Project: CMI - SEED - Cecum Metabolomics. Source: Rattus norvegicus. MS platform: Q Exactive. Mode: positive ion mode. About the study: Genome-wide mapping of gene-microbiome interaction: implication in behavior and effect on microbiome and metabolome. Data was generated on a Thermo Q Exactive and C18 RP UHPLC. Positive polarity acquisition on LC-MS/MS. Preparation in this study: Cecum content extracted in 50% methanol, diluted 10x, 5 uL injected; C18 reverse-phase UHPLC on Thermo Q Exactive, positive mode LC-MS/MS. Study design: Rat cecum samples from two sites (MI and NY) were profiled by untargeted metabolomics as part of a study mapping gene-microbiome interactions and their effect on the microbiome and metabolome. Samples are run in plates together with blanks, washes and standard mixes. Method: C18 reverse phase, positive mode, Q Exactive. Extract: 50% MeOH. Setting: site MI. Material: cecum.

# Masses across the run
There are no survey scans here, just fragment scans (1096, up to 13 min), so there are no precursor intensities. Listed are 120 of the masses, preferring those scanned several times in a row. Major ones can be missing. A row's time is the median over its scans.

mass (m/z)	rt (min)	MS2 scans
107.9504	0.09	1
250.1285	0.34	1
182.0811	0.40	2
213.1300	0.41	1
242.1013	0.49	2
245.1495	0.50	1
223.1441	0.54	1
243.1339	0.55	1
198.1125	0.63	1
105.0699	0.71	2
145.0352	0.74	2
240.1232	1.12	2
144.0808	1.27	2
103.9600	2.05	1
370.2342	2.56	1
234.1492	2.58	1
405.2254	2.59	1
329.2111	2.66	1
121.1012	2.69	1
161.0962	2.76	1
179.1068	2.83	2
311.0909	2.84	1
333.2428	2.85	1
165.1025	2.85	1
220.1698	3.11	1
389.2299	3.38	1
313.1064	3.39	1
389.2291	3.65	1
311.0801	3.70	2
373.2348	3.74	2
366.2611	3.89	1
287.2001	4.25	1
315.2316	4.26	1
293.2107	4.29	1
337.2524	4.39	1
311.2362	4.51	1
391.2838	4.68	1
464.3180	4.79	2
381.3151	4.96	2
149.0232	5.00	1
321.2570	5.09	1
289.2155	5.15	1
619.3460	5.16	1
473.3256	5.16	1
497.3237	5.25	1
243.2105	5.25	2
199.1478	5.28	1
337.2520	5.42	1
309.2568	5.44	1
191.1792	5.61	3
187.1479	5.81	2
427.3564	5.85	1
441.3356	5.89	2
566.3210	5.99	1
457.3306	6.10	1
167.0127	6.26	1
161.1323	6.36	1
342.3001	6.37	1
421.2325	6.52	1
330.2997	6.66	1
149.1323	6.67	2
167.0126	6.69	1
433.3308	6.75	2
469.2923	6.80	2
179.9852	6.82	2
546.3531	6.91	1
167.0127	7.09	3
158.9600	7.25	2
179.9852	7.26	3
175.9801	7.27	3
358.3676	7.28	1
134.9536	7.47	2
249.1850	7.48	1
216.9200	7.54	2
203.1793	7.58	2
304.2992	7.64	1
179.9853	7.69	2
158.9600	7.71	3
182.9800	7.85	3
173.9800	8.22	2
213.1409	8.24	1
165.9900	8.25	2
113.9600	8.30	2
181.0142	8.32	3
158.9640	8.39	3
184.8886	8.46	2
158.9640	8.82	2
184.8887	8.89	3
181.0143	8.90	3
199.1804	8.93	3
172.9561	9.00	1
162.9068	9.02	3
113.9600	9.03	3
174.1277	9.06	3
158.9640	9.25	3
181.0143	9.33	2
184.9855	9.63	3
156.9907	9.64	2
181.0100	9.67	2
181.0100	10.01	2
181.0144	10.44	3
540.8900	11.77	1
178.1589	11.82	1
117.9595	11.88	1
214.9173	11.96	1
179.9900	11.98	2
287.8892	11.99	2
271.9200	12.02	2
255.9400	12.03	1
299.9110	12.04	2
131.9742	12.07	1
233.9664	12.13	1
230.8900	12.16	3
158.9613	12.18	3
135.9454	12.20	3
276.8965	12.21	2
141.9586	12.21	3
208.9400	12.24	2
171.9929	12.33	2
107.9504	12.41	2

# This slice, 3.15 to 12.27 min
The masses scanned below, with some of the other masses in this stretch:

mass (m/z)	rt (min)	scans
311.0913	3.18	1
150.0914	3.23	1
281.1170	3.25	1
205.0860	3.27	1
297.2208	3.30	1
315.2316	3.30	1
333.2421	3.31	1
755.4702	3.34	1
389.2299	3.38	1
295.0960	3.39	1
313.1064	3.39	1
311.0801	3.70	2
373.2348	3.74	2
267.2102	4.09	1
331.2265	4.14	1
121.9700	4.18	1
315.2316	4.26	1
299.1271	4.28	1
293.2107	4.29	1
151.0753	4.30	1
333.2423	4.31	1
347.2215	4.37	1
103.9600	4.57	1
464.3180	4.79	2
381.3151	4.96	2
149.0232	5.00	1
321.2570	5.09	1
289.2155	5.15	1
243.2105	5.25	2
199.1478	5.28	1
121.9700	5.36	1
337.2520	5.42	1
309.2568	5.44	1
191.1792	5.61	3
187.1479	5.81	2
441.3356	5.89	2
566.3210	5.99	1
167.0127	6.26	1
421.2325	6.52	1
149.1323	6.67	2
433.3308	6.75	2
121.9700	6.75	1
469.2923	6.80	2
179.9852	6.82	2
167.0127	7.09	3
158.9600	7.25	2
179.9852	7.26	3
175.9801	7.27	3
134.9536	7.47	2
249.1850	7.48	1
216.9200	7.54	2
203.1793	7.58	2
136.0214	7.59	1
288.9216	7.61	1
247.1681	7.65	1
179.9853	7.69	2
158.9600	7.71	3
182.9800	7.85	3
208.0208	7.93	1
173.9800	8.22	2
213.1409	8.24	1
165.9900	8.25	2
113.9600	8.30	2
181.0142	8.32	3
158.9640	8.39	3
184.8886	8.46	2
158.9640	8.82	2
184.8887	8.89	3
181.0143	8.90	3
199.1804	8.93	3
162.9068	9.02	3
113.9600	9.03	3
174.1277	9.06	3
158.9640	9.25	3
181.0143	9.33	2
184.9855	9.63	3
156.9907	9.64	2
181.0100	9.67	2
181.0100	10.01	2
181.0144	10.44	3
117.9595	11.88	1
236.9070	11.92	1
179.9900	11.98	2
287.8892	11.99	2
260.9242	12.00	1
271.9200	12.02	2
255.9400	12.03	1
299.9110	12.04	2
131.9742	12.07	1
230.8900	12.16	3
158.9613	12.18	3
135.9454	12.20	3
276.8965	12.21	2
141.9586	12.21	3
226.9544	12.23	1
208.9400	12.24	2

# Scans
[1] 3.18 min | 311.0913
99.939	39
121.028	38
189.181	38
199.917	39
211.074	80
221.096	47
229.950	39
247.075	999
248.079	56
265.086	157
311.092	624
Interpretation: Ion formula C18H15O5+; adduct and structure open. (p = 1.00).
Fragment ions:
311.092: precursor
265.086: C17H13O3+ (CH2O2 lost)
247.075: C17H11O2+ (CH2O2 + H2O lost)
221.096: C16H13O+ (C2H2O4 lost)
211.074: C14H11O2+

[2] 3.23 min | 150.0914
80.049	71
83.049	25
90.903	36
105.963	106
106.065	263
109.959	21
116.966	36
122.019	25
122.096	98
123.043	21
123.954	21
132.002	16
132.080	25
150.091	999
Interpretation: Ion formula C9H12NO+; adduct and structure open. (p = 1.00).
Fragment ions:
150.091: precursor
132.080: C9H10N+ (H2O lost)
122.096: C8H12N+ (CO lost)
106.065: C7H8N+ (C2H4O lost)
83.049: C5H7O+ (C4H5N lost)
80.049: C5H6N+ (C4H6O lost)

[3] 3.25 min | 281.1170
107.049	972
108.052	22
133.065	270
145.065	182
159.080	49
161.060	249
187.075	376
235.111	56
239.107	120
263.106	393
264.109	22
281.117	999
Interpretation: Ion formula C18H17O3+; adduct and structure open. (p = 1.00).
Fragment ions:
281.117: precursor
263.106: C18H15O2+ (H2O lost)
239.107: C16H15O2+ (C2H2O lost)
235.111: C17H15O+ (CH2O2 lost)
187.075: C12H11O2+ (C6H6O lost)
161.060: C10H9O2+
159.080: C11H11O+
145.065: C10H9O+
133.065: C9H9O+
107.049: C7H7O+

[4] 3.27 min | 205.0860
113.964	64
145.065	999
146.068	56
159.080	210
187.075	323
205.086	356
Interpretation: Ion formula C12H13O3+; adduct and structure open. (p = 1.00).
Fragment ions:
205.086: precursor
187.075: C12H11O2+ (H2O lost)
159.080: C11H11O+ (CH2O2 lost)
145.065: C10H9O+ (C2H4O2 lost)

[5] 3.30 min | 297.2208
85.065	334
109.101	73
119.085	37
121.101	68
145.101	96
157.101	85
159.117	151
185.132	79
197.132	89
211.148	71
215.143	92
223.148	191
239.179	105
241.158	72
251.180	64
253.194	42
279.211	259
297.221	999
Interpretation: Ion formula C21H29O+; adduct and structure open. (p = 0.96). Likely class: Steroids and steroid derivatives.
Fragment ions:
297.221: precursor
279.211: C21H27+ (H2O lost)
253.194: C19H25+ (C2H4O lost)
251.180: C19H23+ (C2H6O lost)
241.158: C17H21O+ (C4H8 lost)
239.179: C18H23+ (C3H6O lost)
223.148: C17H19+ (C4H10O lost)
215.143: C15H19O+ (C6H10 lost)
211.148: C16H19+ (C5H10O lost)
197.132: C15H17+
185.132: C14H17+
159.117: C12H15+
157.101: C12H13+
145.101: C11H13+
121.101: C9H13+
119.085: C9H11+
109.101: C8H13+
85.065: C5H9O+

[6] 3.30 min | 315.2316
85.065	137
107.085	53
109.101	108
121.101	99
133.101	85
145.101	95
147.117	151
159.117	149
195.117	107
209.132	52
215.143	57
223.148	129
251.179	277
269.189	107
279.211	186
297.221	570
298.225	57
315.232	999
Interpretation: Ion formula C21H31O2+; adduct and structure open. (p = 1.00).
Fragment ions:
315.232: precursor
297.221: C21H29O+ (H2O lost)
279.211: C21H27+ (2 H2O lost)
269.189: C19H25O+ (C2H6O lost)
251.179: C19H23+
215.143: C15H19O+
159.117: C12H15+
147.117: C11H15+
145.101: C11H13+
133.101: C10H13+
121.101: C9H13+
109.101: C8H13+
107.085: C8H11+
85.065: C5H9O+

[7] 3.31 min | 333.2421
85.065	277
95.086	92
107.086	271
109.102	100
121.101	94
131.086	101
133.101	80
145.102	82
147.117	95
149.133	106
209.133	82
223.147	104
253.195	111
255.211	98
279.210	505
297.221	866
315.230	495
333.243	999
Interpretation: [M+H]+ of C21H32O3. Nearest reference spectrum Alfaxalone, CC(=O)C1CCC2C3CCC4CC(O)CCC4(C)C3C(=O)CC12C; the fit is partial, so an isomer is as likely.
Fragment ions:
333.243: precursor
315.230: C21H31O2+ (H2O lost)
297.221: C21H29O+ (2 H2O lost)
279.210: C21H27+ (3 H2O lost)
255.211: C19H27+ (C2H6O3 lost)
149.133: C11H17+
147.117: C11H15+
145.102: C11H13+
133.101: C10H13+
131.086: C10H11+
121.101: C9H13+
109.102: C8H13+
107.086: C8H11+
95.086: C7H11+
85.065: C5H9O+

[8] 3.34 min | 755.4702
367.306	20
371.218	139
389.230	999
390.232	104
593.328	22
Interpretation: Ion formula C42H68NaO10+; adduct and structure open. (p = 0.95). Likely class: Fatty Acyls.
Fragment ions:
389.230: C21H34NaO5+
371.218: C21H32NaO4+

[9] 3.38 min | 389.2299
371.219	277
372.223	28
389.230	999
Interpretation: [M+Na]+ of C21H34O5; best candidate, uncertain: Arbaprostil, CCCCCC(C)(O)C=CC1C(O)CC(=O)C1CC=CCCCC(=O)O. (p = 0.65). Likely class: Fatty Acyls.
Ranked candidates for C21H34O5 [M+Na]+:
Arbaprostil, CCCCCC(C)(O)C=CC1C(O)CC(=O)C1CC=CCCCC(=O)O (0.65)
Prostaglandin E2 methyl ester, CCCCCC(O)C=CC1C(O)CC(=O)C1CC=CCCCC(=O)OC (0.04)
CCCCCC(O)C=CC1C(CCCCCCC(=O)O)=C(C=O)CC1O (0.03)
other (0.28)
Fragment ions:
389.230: precursor
371.219: C21H32NaO4+ (H2O lost)

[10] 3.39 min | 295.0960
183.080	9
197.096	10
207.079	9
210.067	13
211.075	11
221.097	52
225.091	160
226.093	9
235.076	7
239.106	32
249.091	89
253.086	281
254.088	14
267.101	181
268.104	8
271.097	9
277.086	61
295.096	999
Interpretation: Ion formula C18H15O4+; adduct and structure open. (p = 1.00).
Fragment ions:
295.096: precursor
277.086: C18H13O3+ (H2O lost)
267.101: C17H15O3+ (CO lost)
253.086: C16H13O3+ (C2H2O lost)
249.091: C17H13O2+ (CH2O2 lost)
239.106: C16H15O2+ (C2O2 lost)
225.091: C15H13O2+ (C3H2O2 lost)
211.075: C14H11O2+ (C4H4O2 lost)

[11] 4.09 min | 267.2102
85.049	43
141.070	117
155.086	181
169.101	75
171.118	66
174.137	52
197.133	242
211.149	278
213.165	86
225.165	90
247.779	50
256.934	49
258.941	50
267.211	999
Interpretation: Tentative composition C20H27+. Possibly formed in the source.

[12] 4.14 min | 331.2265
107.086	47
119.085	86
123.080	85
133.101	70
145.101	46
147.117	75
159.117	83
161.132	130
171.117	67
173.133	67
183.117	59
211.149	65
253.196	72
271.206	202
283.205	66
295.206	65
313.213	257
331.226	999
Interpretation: C21H31O3+; most likely C21H30O3 as [M+H]+. No structure assigned. (p = 0.82).
Ranked candidates for C21H30O3 [M+H]+:
16,17-Epoxypregnenolone, CC(=O)C12OC1CC1C3CC=C4CC(O)CCC4(C)C3CCC12C (0.40)
CC12CCC(O)CC1=CCC1C2CCC2(C)C1CCC21OCC1=O (0.09)
CC(=O)C1CCC2C3CCC4CC(=O)CCC4(C)C3C3CC12CO3 (0.07)
CC(=O)C12CC3C4CC=C5CC(O)CCC5(C)C4CCC3(C)C1O2 (0.05)
other (0.39)
Fragment ions:
331.226: precursor
295.206: C21H27O+ (2 H2O lost)
283.205: C20H27O+ (CH4O2 lost)
271.206: C19H27O+ (C2H4O2 lost)
253.196: C19H25+ (C2H6O3 lost)
183.117: C14H15+
173.133: C13H17+
171.117: C13H15+
161.132: C12H17+
159.117: C12H15+
147.117: C11H15+
145.101: C11H13+
133.101: C10H13+
123.080: C8H11O+
119.085: C9H11+
107.086: C8H11+

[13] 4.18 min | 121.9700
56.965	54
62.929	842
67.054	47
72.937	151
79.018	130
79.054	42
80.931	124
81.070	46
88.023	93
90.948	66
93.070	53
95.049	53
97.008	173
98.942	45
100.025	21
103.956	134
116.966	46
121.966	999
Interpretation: Reads as inorganic or metal-containing ion. (p = 0.80)

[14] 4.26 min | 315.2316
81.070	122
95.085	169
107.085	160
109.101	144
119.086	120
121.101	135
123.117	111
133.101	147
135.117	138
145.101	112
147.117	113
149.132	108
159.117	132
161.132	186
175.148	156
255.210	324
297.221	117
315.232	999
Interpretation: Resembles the [M+H-H2O]+ spectrum of Androsterone (CC12CCC3C(CCC4CC(O)CCC43C)C1CCC2=O, m/z 273.2213); the precursor differs by +C2H2O. (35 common, 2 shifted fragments) That gives C21H31O2+. Most simply an acetyl group added, position undetermined. The formula is firmer than the structure.
Fragment ions:
315.232: precursor
297.221: C21H29O+ (H2O lost)
255.210: C19H27+ (C2H4O2 lost)
175.148: C13H19+
161.132: C12H17+
159.117: C12H15+
149.132: C11H17+
147.117: C11H15+
145.101: C11H13+
135.117: C10H15+
133.101: C10H13+
123.117: C9H15+
121.101: C9H13+
119.086: C9H11+
109.101: C8H13+
107.085: C8H11+
95.085: C7H11+
81.070: C6H9+

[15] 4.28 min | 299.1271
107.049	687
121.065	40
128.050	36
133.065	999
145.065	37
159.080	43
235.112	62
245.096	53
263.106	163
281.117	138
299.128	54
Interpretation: [M+H]+, C18H18O4, O=C1OCC(Cc2cccc(O)c2)C1Cc1cccc(O)c1, Enterolactone [level 2].
Fragment ions:
299.128: precursor
281.117: C18H17O3+ (H2O lost)
263.106: C18H15O2+ (2 H2O lost)
245.096: C18H13O+ (3 H2O lost)
235.112: C17H15O+ (CH2O2 + H2O lost)
159.080: C11H11O+
145.065: C10H9O+
133.065: C9H9O+
121.065: C8H9O+
107.049: C7H7O+ from *Cc1cccc(O)c1

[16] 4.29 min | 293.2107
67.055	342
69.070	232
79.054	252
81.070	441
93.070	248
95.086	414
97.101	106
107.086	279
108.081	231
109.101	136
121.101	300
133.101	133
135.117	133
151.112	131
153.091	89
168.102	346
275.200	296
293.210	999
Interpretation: Ion formula C18H29O3+; adduct and structure open. (p = 1.00). Likely class: Fatty Acyls.
Fragment ions:
293.210: precursor
275.200: C18H27O2+ (H2O lost)
153.091: C9H13O2+
151.112: C10H15O+
135.117: C10H15+
133.101: C10H13+
121.101: C9H13+
109.101: C8H13+
107.086: C8H11+
97.101: C7H13+
95.086: C7H11+
93.070: C7H9+
81.070: C6H9+
79.054: C6H7+
69.070: C5H9+
67.055: C5H7+

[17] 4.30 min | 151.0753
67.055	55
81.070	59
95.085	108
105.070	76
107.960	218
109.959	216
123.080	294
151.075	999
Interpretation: C9H11O2+; most likely C9H10O2 as [M+H]+. No structure assigned. (p = 0.83).
Ranked candidates for C9H10O2 [M+H]+:
3,3-dimethyl-6-oxocyclohexa-1,4-diene-1-carbaldehyde, CC1(C)C=CC(=O)C(C=O)=C1 (0.16)
2-Ethyl-4-(2-furanyl)-2-propenal, CCC(C=O)=Cc1ccco1 (0.09)
3-(3-methyl-2-oxocyclopent-3-en-1-ylidene)propanal, CC1=CCC(=CCC=O)C1=O (0.08)
3-methyl-5,6-dihydro-4H-1-benzofuran-2-one, CC1=C2CCCC=C2OC1=O (0.06)
other (0.61)
Fragment ions:
151.075: precursor
123.080: C8H11O+ (CO lost)
105.070: C8H9+ (CH2O2 lost)
95.085: C7H11+ (C2O2 lost)
81.070: C6H9+ (C3H2O2 lost)
67.055: C5H7+ (C4H4O2 lost)

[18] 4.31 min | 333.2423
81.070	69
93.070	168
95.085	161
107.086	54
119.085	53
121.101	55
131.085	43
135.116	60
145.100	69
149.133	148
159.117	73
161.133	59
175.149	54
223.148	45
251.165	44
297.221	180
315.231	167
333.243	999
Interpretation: C21H33O3+; most likely C21H32O3 as [M+H]+. No structure assigned. (p = 0.90). Likely class: Steroids and steroid derivatives.
Ranked candidates for C21H32O3 [M+H]+:
21-Hydroxypregnenolone, CC12CCC(O)CC1=CCC1C2CCC2(C)C(C(=O)CO)CCC12 (0.27)
Alfaxalone, CC(=O)C1CCC2C3CCC4CC(O)CCC4(C)C3C(=O)CC12C (0.14)
CC(=O)C1=CCC2C3CCC4CC(O)C(O)CC4(C)C3CCC12C (0.14)
oxymetholone, CC12CC(=CO)C(=O)CC1CCC1C2CCC2(C)C1CCC2(C)O (0.09)
CC12CC(=O)C3C(CCC4CCCCC43C)C1CCC2C(=O)CO (0.04)
other (0.32)
Fragment ions:
333.243: precursor
315.231: C21H31O2+ (H2O lost)
297.221: C21H29O+ (2 H2O lost)
251.165: C15H23O3+ (C6H10 lost)
175.149: C13H19+
161.133: C12H17+
159.117: C12H15+
149.133: C11H17+
145.100: C11H13+
135.116: C10H15+
131.085: C10H11+
121.101: C9H13+
119.085: C9H11+
107.086: C8H11+
95.085: C7H11+
93.070: C7H9+
81.070: C6H9+

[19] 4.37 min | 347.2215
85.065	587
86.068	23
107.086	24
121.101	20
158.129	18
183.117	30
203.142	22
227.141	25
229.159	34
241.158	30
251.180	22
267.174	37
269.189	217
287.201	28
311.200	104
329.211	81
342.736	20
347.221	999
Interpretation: C21H31O4+; most likely C21H30O4 as [M+H]+. No structure assigned. (p = 0.97). Likely class: Steroids and steroid derivatives.
Ranked candidates for C21H30O4 [M+H]+:
CC(=O)C1CCC2C3=CC(=O)C4CC(O)CCC4(C)C3C(O)CC12C (0.11)
CC(=O)C1CCC2C3=CC(=O)C4CC(O)C(O)CC4(C)C3CCC12C (0.06)
CC(=O)C1CCC2C3C(=O)C=C4CC(O)CCC4(C)C3C(O)CC12C (0.05)
CC(=O)C1CCC2C3CC(O)C4=CC(=O)CC(O)C4(C)C3CCC12C (0.04)
other (0.74)
Fragment ions:
347.221: precursor
329.211: C21H29O3+ (H2O lost)
311.200: C21H27O2+ (2 H2O lost)
287.201: C19H27O2+ (C2H4O2 lost)
269.189: C19H25O+ (C2H6O3 lost)
267.174: C19H23O+
241.158: C17H21O+
229.159: C16H21O+
183.117: C14H15+
107.086: C8H11+
85.065: C5H9O+

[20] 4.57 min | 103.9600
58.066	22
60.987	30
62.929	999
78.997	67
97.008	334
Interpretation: Reads as inorganic or metal-containing ion. (p = 0.80)

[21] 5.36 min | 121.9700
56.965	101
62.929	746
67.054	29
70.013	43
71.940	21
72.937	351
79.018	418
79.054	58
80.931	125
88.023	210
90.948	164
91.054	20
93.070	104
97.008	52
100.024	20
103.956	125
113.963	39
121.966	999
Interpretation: Reads as inorganic or metal-containing ion. (p = 0.80)

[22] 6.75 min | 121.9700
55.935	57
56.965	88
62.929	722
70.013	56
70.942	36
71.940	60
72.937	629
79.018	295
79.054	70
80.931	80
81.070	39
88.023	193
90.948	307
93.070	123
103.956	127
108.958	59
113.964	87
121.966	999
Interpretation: Reads as inorganic or metal-containing ion. (p = 0.80)

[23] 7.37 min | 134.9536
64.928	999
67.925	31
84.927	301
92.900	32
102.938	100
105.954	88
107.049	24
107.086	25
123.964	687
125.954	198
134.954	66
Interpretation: Reads as inorganic or metal-containing ion. (p = 0.80)

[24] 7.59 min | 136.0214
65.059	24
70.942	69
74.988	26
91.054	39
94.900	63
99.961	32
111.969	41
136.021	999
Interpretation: Reads as inorganic or metal-containing ion. This scan alone may not settle the call. (p = 0.78)

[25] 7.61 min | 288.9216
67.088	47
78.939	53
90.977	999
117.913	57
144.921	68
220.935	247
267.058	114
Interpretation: Reads as inorganic or metal-containing ion. (p = 0.80)

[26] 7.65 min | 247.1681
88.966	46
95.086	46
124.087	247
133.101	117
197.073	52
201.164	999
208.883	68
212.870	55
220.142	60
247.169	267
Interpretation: Tentative composition C16H23O2+. This scan alone may not settle the call. (p = 0.75).
Fragment ions:
247.169: precursor
201.164: C15H21+ (CH2O2 lost)
133.101: C10H13+
95.086: C7H11+

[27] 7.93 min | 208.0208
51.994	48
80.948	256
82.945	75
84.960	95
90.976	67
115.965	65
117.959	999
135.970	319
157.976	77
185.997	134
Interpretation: Reads as inorganic or metal-containing ion. (p = 0.80)

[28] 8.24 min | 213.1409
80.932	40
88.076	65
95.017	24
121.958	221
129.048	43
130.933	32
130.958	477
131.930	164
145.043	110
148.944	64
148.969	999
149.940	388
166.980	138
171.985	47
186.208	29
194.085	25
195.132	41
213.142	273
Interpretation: Reads as inorganic or metal-containing ion. (p = 0.80)

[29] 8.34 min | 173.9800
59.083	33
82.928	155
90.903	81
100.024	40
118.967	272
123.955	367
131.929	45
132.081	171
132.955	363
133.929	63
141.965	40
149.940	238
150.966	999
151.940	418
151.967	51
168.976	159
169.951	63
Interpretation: Reads as inorganic or metal-containing ion. (p = 0.80)

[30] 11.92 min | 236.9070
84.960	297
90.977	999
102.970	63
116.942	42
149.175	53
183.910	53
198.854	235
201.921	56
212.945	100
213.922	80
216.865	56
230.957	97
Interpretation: Reads as inorganic or metal-containing ion. (p = 0.80)

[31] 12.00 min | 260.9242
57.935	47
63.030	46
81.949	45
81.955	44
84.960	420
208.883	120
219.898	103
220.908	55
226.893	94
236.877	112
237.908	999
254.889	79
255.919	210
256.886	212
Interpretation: Reads as inorganic or metal-containing ion. (p = 0.80)

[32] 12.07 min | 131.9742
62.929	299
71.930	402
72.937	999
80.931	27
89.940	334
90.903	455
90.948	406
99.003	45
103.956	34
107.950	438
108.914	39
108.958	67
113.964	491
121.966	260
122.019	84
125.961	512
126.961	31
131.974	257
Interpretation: Reads as inorganic or metal-containing ion. (p = 0.80)

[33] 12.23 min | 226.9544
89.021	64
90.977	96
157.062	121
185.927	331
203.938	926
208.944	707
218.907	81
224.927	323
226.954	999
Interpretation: Reads as salt cluster ion. (p = 0.80)

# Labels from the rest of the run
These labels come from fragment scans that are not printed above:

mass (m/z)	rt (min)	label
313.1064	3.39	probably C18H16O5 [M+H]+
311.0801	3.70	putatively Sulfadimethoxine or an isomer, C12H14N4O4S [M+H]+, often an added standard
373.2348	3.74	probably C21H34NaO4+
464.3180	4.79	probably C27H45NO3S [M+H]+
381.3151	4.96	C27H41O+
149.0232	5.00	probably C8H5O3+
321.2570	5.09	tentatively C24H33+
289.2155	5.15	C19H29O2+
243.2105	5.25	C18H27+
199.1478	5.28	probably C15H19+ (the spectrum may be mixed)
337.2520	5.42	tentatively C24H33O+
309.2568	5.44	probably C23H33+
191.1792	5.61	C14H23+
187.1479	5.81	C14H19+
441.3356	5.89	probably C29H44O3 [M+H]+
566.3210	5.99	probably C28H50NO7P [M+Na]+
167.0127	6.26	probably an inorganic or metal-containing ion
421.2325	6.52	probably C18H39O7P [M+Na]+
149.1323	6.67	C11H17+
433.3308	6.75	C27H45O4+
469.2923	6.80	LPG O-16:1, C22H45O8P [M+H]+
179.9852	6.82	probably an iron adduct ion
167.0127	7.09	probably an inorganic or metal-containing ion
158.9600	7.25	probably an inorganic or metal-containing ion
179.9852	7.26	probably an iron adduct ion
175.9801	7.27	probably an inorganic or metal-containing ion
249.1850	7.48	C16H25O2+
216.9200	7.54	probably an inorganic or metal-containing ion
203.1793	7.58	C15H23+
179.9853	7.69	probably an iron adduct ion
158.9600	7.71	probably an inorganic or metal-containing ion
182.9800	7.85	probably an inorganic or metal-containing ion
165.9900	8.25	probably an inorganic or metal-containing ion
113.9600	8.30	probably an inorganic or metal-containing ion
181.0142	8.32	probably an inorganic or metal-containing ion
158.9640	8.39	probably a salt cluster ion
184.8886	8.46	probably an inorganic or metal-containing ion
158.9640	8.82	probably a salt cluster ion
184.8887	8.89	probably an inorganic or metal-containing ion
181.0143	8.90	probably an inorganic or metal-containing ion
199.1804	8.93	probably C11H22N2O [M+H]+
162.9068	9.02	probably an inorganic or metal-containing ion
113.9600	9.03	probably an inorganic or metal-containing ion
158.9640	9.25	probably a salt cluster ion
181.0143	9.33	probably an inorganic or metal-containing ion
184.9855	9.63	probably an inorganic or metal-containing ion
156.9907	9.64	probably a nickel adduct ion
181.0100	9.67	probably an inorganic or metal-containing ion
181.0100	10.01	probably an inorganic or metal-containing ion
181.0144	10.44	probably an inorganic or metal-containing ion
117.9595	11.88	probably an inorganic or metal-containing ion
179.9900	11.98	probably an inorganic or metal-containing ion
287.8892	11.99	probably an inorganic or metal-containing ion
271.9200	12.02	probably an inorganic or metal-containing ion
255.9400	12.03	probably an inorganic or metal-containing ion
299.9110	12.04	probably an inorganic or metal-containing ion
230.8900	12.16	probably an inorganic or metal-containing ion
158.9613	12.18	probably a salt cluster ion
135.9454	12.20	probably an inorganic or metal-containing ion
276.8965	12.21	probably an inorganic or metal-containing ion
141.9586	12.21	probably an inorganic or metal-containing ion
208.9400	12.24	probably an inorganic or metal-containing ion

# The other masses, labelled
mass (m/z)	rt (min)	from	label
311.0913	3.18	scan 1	C18H15O5+
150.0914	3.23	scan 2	C9H12NO+
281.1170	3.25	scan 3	C18H17O3+
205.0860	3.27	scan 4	C12H13O3+
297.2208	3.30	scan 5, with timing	probably [M+H-2H2O]+ of the molecule that gives 333.2421 (tentatively Alfaxalone or an isomer)
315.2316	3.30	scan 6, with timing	probably [M+H-H2O]+ of the molecule that gives 333.2421 (tentatively Alfaxalone or an isomer)
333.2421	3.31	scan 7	tentatively Alfaxalone or an isomer, C21H32O3 [M+H]+
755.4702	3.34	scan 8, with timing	probably [2M+Na]+ of the molecule that gives 389.2299 (tentatively Arbaprostil)
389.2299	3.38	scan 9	tentatively Arbaprostil, C21H34O5 [M+Na]+
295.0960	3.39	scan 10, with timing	probably [M+H-H2O]+ of the molecule that gives 313.1064 (C18H16O5)
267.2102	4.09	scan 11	tentatively C20H27+
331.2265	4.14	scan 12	probably C21H30O3 [M+H]+
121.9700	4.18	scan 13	probably an inorganic or metal-containing ion
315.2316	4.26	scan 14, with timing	probably [M+H-H2O]+ of the molecule that gives 333.2423 (C21H32O3)
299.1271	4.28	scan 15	putatively Enterolactone, C18H18O4 [M+H]+
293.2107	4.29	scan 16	C18H29O3+
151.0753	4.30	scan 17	probably C9H10O2 [M+H]+
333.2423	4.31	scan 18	probably C21H32O3 [M+H]+
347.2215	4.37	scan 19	probably C21H30O4 [M+H]+
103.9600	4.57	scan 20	probably an inorganic or metal-containing ion
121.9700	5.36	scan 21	probably an inorganic or metal-containing ion
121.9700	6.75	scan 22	probably an inorganic or metal-containing ion
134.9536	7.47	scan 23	probably an inorganic or metal-containing ion
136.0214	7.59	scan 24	probably an inorganic or metal-containing ion
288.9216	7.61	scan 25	probably an inorganic or metal-containing ion
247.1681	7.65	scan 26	tentatively C16H23O2+
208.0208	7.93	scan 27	probably an inorganic or metal-containing ion
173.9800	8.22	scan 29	probably an inorganic or metal-containing ion
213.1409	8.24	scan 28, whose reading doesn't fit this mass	unknown
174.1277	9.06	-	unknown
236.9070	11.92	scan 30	probably an inorganic or metal-containing ion
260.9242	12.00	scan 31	probably an inorganic or metal-containing ion
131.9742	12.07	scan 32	probably an inorganic or metal-containing ion
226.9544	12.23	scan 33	probably a salt cluster ion

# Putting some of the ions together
- At 3.31 min, 3 masses probably come from one molecule, tentatively Alfaxalone or an isomer (C21H32O3): 333.2421 [M+H]+, 315.2316 [M+H-H2O]+ and 297.2208 [M+H-2H2O]+.
- At 3.38 min, 2 masses probably come from one molecule, tentatively Arbaprostil (C21H34O5): 389.2299 [M+Na]+ and 755.4702 [2M+Na]+.
- At 3.39 min, 2 masses probably come from one molecule, C18H16O5: 313.1064 [M+H]+ and 295.0960 [M+H-H2O]+.
- At 4.31 min, 2 masses probably come from one molecule, C21H32O3: 333.2423 [M+H]+ and 315.2316 [M+H-H2O]+.